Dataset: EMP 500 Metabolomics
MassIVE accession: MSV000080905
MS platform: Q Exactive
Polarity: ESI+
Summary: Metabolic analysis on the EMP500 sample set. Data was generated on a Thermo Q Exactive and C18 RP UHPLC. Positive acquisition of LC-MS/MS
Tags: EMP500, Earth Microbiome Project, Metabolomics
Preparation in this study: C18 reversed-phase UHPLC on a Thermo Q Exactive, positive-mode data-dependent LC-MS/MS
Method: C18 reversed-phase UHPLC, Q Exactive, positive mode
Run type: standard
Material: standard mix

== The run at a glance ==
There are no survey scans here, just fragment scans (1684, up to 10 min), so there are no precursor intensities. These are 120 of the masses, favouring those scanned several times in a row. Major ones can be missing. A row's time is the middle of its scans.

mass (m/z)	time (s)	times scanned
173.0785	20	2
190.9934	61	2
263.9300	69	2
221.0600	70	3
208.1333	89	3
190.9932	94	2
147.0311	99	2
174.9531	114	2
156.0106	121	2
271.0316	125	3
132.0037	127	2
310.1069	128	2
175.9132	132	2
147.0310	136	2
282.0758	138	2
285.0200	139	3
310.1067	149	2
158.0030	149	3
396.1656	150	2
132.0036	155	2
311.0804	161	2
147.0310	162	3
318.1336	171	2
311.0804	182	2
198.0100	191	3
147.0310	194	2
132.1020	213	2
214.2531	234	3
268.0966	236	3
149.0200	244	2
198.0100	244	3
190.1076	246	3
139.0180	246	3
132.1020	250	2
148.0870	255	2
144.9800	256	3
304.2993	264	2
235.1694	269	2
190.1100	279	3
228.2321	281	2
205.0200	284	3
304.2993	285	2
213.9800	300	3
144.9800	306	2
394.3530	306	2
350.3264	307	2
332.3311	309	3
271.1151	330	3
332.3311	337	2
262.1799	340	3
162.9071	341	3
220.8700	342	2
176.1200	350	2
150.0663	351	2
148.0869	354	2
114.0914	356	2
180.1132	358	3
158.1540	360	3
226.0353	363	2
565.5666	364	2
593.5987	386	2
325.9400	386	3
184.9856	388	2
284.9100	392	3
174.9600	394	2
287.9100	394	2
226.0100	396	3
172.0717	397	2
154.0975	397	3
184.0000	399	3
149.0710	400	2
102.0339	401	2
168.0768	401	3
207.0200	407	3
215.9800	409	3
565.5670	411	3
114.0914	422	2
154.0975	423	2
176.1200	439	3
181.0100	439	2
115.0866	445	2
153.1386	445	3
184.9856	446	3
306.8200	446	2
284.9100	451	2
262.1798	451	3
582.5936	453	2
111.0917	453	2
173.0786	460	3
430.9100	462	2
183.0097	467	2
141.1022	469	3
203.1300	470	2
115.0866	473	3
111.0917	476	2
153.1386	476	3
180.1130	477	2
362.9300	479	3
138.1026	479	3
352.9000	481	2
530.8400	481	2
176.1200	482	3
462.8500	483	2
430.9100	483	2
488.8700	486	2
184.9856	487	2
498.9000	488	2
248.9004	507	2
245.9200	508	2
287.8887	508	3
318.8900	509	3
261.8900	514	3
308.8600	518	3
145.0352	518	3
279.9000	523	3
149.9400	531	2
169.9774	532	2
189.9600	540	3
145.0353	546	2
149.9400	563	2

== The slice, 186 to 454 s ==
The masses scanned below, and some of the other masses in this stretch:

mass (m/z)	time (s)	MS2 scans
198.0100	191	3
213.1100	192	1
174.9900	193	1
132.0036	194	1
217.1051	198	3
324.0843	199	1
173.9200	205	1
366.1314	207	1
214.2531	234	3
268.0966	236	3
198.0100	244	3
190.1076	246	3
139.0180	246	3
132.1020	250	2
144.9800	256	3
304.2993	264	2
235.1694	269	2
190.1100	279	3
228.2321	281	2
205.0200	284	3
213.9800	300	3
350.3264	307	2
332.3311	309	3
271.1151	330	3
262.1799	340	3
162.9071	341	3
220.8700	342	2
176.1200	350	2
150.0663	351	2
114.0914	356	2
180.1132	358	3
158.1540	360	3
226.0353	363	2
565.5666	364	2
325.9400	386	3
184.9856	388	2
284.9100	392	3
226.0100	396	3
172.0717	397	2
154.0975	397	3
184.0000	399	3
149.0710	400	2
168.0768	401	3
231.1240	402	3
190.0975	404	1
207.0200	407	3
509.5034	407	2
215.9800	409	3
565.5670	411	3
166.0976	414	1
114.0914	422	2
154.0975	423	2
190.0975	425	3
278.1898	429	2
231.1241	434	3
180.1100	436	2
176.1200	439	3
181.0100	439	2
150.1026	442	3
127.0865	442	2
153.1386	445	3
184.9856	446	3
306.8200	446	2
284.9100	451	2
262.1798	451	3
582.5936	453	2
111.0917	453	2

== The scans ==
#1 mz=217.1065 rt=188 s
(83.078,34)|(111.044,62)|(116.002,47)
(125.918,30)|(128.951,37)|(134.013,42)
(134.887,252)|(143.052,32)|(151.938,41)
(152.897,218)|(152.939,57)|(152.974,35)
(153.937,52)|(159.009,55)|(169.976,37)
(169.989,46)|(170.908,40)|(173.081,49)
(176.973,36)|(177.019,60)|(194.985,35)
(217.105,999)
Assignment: Fragments with one fitting formula: 173.081 C8H13O4+, 111.044 C6H7O2+.

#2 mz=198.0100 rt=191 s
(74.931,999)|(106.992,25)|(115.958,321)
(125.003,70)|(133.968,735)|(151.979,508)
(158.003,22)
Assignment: Likely inorganic or metal-containing ion.

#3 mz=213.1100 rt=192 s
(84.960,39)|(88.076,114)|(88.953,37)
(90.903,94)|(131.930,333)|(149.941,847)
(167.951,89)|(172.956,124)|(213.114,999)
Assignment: Likely inorganic or metal-containing ion.

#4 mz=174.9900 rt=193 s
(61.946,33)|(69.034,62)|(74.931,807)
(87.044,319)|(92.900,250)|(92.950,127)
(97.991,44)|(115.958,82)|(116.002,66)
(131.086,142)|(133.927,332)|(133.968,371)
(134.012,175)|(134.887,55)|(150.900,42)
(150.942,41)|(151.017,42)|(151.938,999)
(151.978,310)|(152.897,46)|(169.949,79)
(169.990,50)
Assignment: Likely inorganic or metal-containing ion.

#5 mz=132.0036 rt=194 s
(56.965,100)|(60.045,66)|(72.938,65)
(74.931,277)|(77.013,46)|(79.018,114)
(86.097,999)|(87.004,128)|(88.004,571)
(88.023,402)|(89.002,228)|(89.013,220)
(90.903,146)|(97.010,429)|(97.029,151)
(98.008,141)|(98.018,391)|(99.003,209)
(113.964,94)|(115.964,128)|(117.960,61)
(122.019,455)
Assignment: Unassigned.

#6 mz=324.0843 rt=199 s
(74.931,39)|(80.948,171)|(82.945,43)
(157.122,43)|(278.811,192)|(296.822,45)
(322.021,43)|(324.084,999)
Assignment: Ion formula probably C16H15NNaO5+. Another ion of the same compound would help confirm this.

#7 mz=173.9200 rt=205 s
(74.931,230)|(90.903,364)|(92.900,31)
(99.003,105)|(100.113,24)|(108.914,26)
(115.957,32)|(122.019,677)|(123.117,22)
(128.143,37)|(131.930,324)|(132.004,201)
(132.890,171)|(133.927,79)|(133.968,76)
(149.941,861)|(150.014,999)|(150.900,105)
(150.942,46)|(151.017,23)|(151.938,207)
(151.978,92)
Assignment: Likely inorganic or metal-containing ion.

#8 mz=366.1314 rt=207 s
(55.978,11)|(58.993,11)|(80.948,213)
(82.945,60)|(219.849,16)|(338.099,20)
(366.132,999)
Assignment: Composition C19H21NNaO5+; not identified further. Another ion of the same compound would help confirm this.

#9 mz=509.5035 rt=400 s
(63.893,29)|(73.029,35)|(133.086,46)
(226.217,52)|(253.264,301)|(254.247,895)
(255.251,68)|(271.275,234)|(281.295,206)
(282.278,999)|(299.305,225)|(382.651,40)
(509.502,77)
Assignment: Likely formula C32H64N2O2 ([M+H]+, ion C32H65N2O2+).
Peaks: 509.502 = precursor; 299.305 = C18H39N2O+; 282.278 = C18H36NO+; 281.295 = C18H37N2+; 271.275 = C16H35N2O+; 254.247 = C16H32NO+; 253.264 = C16H33N2+; 226.217 = C14H28NO+
Chance of each structure for C32H64N2O2 [M+H]+: N-[2-(tetradecanoylamino)ethyl]hexadecanamide, CCCCCCCCCCCCCCCC(=O)NCCNC(=O)CCCCCCCCCCCCC: 0.50; other: 0.50

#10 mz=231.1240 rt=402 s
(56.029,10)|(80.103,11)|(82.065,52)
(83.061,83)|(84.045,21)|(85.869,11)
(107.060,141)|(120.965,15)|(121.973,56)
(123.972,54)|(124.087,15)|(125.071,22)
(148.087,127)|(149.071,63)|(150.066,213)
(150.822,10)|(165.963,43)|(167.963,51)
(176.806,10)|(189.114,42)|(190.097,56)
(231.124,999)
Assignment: Likely formula C12H14N4O ([M+H]+, ion C12H15N4O+).
Peaks: 231.124 = precursor; 190.097 = C10H12N3O+; 189.114 = C10H13N4+; 150.066 = C7H8N3O+; 149.071 = C8H9N2O+; 148.087 = C8H10N3+; 125.071 = C6H9N2O+; 124.087 = C6H10N3+; 107.060 = C6H7N2+; 84.045 = C4H6NO+; 83.061 = C4H7N2+; 82.065 = C5H8N+
Chance of each structure for C12H14N4O [M+H]+: Cc1cc(-n2c(C)nc(C)cc2=O)nc(C)n1 (in silico): 0.06; Cc1cc(N2N=C(C3CC3)CC2=O)nc(C)n1: 0.04; other: 0.90

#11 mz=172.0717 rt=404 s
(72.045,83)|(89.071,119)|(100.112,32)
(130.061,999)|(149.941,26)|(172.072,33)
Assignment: Likely formula C6H9N3O3 ([M+H]+, ion C6H10N3O3+).
Peaks: 172.072 = precursor; 130.061 = C4H8N3O2+; 89.071 = C3H9N2O+; 72.045 = C3H6NO+
Chance of each structure for C6H9N3O3 [M+H]+: 1-[2-(nitromethylidene)imidazolidin-1-yl]ethanone, CC(=O)N1CCNC1=C[N+](=O)[O-]: 0.11; other: 0.89

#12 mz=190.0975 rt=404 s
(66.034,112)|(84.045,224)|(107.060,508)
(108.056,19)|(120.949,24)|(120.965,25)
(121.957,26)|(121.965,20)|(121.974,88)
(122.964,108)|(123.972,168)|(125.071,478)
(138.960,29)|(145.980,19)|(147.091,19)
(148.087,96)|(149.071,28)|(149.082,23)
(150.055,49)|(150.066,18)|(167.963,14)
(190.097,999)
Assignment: Likely formula C10H11N3O ([M+H]+, ion C10H12N3O+).
Peaks: 190.097 = precursor; 149.071 = C8H9N2O+; 148.087 = C8H10N3+; 125.071 = C6H9N2O+; 107.060 = C6H7N2+; 84.045 = C4H6NO+; 66.034 = C4H4N+
Chance of each structure for C10H11N3O [M+H]+: Cc1cc(C)n2c(=O)cc(C)nc2n1 (in silico): 0.20; other: 0.80

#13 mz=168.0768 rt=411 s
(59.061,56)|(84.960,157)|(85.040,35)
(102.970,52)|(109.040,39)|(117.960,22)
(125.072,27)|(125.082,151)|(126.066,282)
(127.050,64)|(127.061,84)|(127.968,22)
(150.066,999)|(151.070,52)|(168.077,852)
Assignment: Likely formula C7H9N3O2 ([M+H]+, ion C7H10N3O2+).
Peaks: 168.077 = precursor; 150.066 = C7H8N3O+; 127.050 = C5H7N2O2+; 126.066 = C5H8N3O+; 59.061 = C2H7N2+
Chance of each structure for C7H9N3O2 [M+H]+: N-(6-methoxypyrimidin-4-yl)acetamide, COc1cc(NC(C)=O)ncn1: 0.06; CC(=O)c1c(N)nc(C)[nH]c1=O (in silico): 0.04; N-(2-methyl-6-oxo-1H-pyrimidin-4-yl)acetamide, CC(=O)Nc1cc(=O)[nH]c(C)n1 (in silico): 0.03; other: 0.87

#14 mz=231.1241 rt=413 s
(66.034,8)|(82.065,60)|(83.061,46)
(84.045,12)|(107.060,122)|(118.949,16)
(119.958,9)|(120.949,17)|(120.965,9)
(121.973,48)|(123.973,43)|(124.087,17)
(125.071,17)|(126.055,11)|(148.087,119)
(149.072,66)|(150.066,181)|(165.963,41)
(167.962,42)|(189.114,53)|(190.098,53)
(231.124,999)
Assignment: Likely formula C12H14N4O ([M+H]+, ion C12H15N4O+).
Peaks: 231.124 = precursor; 190.098 = C10H12N3O+; 189.114 = C10H13N4+; 150.066 = C7H8N3O+; 149.072 = C8H9N2O+; 148.087 = C8H10N3+; 125.071 = C6H9N2O+; 124.087 = C6H10N3+; 107.060 = C6H7N2+; 84.045 = C4H6NO+; 83.061 = C4H7N2+; 82.065 = C5H8N+; 66.034 = C4H4N+
Chance of each structure for C12H14N4O [M+H]+: Cc1cc(-n2c(C)nc(C)cc2=O)nc(C)n1 (in silico): 0.06; Cc1cc(N2N=C(C3CC3)CC2=O)nc(C)n1: 0.04; other: 0.90

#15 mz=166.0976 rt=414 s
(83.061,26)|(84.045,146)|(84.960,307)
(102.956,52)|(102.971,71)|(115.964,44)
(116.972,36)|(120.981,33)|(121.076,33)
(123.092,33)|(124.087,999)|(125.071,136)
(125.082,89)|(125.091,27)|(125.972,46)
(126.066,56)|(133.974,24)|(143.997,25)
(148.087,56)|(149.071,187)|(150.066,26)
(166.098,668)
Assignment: Composition C8H12N3O+; not identified further.
Peaks: 166.098 = precursor; 149.071 = C8H9N2O+; 148.087 = C8H10N3+; 126.066 = C5H8N3O+; 125.071 = C6H9N2O+; 124.087 = C6H10N3+; 84.045 = C4H6NO+

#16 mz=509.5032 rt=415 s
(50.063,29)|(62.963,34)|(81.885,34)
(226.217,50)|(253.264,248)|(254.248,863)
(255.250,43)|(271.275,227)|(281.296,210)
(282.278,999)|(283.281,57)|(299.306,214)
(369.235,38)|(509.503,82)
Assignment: Likely formula C32H64N2O2 ([M+H]+, ion C32H65N2O2+). Class: Fatty Acyls.
Peaks: 509.503 = precursor; 299.306 = C18H39N2O+; 282.278 = C18H36NO+; 281.296 = C18H37N2+; 271.275 = C16H35N2O+; 254.248 = C16H32NO+; 253.264 = C16H33N2+; 226.217 = C14H28NO+
Chance of each structure for C32H64N2O2 [M+H]+: N-[2-(tetradecanoylamino)ethyl]hexadecanamide, CCCCCCCCCCCCCCCC(=O)NCCNC(=O)CCCCCCCCCCCCC: 0.50; other: 0.50

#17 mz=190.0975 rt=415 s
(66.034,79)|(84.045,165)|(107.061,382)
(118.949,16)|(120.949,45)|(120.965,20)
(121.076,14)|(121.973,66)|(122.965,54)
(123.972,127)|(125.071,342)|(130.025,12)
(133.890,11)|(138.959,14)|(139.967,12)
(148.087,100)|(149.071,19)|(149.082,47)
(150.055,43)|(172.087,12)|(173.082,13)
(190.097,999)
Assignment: Likely formula C10H11N3O ([M+H]+, ion C10H12N3O+).
Peaks: 190.097 = precursor; 149.071 = C8H9N2O+; 148.087 = C8H10N3+; 125.071 = C6H9N2O+; 107.061 = C6H7N2+; 84.045 = C4H6NO+; 66.034 = C4H4N+
Chance of each structure for C10H11N3O [M+H]+: Cc1cc(C)n2c(=O)cc(C)nc2n1 (in silico): 0.20; other: 0.80

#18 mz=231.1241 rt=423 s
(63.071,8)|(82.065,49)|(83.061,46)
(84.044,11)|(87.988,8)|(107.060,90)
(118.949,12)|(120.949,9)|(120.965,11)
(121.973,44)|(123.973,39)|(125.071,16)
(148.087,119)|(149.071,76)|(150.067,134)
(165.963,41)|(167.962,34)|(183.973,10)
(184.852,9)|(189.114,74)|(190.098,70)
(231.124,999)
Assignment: Composition C12H15N4O+; not identified further.
Peaks: 231.124 = precursor; 190.098 = C10H12N3O+; 189.114 = C10H13N4+; 150.067 = C7H8N3O+; 149.071 = C8H9N2O+; 148.087 = C8H10N3+; 125.071 = C6H9N2O+; 107.060 = C6H7N2+; 84.044 = C4H6NO+; 83.061 = C4H7N2+; 82.065 = C5H8N+

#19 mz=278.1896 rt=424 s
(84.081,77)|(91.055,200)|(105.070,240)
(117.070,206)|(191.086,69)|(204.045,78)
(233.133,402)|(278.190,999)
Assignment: Putatively Amitriptyline (C20H23N, [M+H]+): CN(C)CCC=C1c2ccccc2CCc2ccccc21.
Peaks: 278.190 = precursor; 233.133 = C18H17+; 191.086 = C15H11+; 117.070 = C9H9+; 105.070 = C8H9+; 91.055 = C7H7+ benzyl/tropylium; 84.081 = C5H10N+

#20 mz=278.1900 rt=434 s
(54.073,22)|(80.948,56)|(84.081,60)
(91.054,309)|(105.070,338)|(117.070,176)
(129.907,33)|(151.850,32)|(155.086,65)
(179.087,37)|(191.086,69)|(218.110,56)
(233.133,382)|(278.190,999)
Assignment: Composition C20H24N+; not identified further.
Peaks: 278.190 = precursor; 233.133 = C18H17+; 218.110 = C17H14+•; 191.086 = C15H11+; 155.086 = C12H11+; 117.070 = C9H9+; 105.070 = C8H9+; 91.054 = C7H7+; 84.081 = C5H10N+

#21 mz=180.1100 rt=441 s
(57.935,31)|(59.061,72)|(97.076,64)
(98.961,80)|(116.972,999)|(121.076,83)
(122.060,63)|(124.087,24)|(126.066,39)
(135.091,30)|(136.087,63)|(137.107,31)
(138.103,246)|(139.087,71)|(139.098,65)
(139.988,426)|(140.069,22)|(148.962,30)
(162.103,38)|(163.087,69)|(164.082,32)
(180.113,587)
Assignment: Fragments with one fitting formula: 139.098 C6H11N4+, 138.103 C7H12N3+, 136.087 C7H10N3+, 97.076 C5H9N2+, 59.061 C2H7N2+.

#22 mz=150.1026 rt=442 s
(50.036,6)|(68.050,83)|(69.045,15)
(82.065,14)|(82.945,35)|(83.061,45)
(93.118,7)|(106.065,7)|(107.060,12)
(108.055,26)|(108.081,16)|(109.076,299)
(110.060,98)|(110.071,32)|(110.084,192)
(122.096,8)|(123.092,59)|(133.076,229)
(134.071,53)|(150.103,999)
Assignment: Composition C8H12N3+; not identified further.
Peaks: 150.103 = precursor; 134.071 = C7H8N3+; 133.076 = C8H9N2+; 123.092 = C7H11N2+; 110.071 = C5H8N3+; 109.076 = C6H9N2+; 108.081 = C7H10N+; 108.055 = C5H6N3+; 83.061 = C4H7N2+; 82.065 = C5H8N+; 69.045 = C3H5N2+; 68.050 = C4H6N+

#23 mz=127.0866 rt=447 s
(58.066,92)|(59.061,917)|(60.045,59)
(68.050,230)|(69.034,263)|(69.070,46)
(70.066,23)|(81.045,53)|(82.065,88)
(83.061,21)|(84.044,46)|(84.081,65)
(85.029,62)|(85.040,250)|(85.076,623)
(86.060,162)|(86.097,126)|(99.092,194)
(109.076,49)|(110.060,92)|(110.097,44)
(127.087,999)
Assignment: Composition C6H11N2O+; not identified further.
Peaks: 127.087 = precursor; 110.060 = C6H8NO+; 109.076 = C6H9N2+; 99.092 = C5H11N2+; 86.060 = C4H8NO+; 85.076 = C4H9N2+; 85.040 = C3H5N2O+; 84.081 = C5H10N+; 84.044 = C4H6NO+; 82.065 = C5H8N+; 81.045 = C4H5N2+; 69.070 = C5H9+; 69.034 = C4H5O+; 68.050 = C4H6N+; 60.045 = C2H6NO+; 59.061 = C2H7N2+; 58.066 = C3H8N+

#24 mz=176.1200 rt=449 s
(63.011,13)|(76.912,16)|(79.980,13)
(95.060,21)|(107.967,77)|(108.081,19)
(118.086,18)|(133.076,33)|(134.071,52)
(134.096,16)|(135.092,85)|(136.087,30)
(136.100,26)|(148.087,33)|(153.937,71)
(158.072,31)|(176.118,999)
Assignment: Ion formula probably C10H14N3+.
Peaks: 176.118 = precursor; 148.087 = C8H10N3+; 136.100 = C8H12N2+•; 136.087 = C7H10N3+; 135.092 = C8H11N2+; 134.096 = C9H12N+; 134.071 = C7H8N3+; 133.076 = C8H9N2+; 108.081 = C7H10N+; 95.060 = C5H7N2+; 63.011 = C4HN+•

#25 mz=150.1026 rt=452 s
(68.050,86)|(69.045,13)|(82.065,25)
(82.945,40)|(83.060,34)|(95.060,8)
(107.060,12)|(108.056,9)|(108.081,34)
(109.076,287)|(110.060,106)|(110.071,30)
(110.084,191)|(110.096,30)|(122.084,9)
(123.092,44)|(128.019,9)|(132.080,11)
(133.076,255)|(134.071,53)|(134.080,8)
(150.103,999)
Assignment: Composition C8H12N3+; not identified further.
Peaks: 150.103 = precursor; 134.071 = C7H8N3+; 133.076 = C8H9N2+; 123.092 = C7H11N2+; 110.096 = C7H12N+; 110.071 = C5H8N3+; 109.076 = C6H9N2+; 108.081 = C7H10N+; 107.060 = C6H7N2+; 83.060 = C4H7N2+; 82.065 = C5H8N+; 69.045 = C3H5N2+; 68.050 = C4H6N+

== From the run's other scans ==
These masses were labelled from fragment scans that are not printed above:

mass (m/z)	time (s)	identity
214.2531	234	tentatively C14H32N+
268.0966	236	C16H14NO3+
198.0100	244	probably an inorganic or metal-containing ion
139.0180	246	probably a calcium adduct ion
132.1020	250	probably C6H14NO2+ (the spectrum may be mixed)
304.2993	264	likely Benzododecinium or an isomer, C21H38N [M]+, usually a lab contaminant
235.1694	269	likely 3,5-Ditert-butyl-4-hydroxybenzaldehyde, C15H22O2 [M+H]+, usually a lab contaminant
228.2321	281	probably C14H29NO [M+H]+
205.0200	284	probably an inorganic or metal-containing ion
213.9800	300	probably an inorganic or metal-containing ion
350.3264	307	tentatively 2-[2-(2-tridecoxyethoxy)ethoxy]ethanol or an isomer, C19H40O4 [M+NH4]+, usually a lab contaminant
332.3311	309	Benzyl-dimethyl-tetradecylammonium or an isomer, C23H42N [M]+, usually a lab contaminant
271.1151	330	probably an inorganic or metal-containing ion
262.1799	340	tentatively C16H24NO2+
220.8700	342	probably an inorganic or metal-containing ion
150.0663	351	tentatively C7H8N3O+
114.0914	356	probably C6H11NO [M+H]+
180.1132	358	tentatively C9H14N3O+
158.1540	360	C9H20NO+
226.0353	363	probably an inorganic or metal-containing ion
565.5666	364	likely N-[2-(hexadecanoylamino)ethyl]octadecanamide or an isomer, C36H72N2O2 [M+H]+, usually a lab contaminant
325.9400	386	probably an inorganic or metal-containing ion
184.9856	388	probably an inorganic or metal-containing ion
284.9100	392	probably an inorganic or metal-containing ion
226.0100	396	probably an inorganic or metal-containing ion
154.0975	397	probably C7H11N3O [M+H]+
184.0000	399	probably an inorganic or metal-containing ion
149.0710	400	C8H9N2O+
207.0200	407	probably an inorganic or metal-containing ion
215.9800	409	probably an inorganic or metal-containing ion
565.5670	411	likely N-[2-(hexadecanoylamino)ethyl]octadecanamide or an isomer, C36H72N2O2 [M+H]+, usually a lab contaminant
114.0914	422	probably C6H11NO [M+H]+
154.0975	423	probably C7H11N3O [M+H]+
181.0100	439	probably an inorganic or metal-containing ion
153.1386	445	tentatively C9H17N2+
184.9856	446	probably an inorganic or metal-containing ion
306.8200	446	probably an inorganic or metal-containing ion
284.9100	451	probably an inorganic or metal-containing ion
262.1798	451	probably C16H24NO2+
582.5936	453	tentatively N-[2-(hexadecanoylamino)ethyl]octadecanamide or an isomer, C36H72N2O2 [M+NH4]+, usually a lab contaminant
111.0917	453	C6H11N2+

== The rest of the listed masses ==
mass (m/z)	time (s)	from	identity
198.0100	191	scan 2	probably an inorganic or metal-containing ion
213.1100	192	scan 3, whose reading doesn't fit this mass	unknown
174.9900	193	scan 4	probably an inorganic or metal-containing ion
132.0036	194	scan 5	unknown
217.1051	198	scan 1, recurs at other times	unknown (perhaps background, or a peak's tail)
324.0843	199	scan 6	tentatively C16H15NNaO5+
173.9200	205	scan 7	probably an inorganic or metal-containing ion
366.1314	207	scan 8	probably C19H21NNaO5+
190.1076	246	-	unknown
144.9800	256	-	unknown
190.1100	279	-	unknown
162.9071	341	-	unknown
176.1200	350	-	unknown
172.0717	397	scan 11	probably C6H9N3O3 [M+H]+
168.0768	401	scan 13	probably C7H9N3O2 [M+H]+
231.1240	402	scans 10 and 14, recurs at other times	probably C12H14N4O [M+H]+ (perhaps background, or a peak's tail)
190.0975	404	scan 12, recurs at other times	probably C10H11N3O [M+H]+ (perhaps background, or a peak's tail)
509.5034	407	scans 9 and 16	probably C32H64N2O2 [M+H]+
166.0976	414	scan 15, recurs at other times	C8H12N3O+ (perhaps background, or a peak's tail)
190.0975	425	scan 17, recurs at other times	probably C10H11N3O [M+H]+ (perhaps background, or a peak's tail)
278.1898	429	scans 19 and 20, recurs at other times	putatively Amitriptyline, C20H23N [M+H]+ (perhaps background, or a peak's tail)
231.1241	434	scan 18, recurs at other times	C12H15N4O+ (perhaps background, or a peak's tail)
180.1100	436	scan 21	unknown
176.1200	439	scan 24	tentatively C10H14N3+
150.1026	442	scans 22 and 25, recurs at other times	C8H12N3+ (perhaps background, or a peak's tail)
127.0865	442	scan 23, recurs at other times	C6H11N2O+ (perhaps background, or a peak's tail)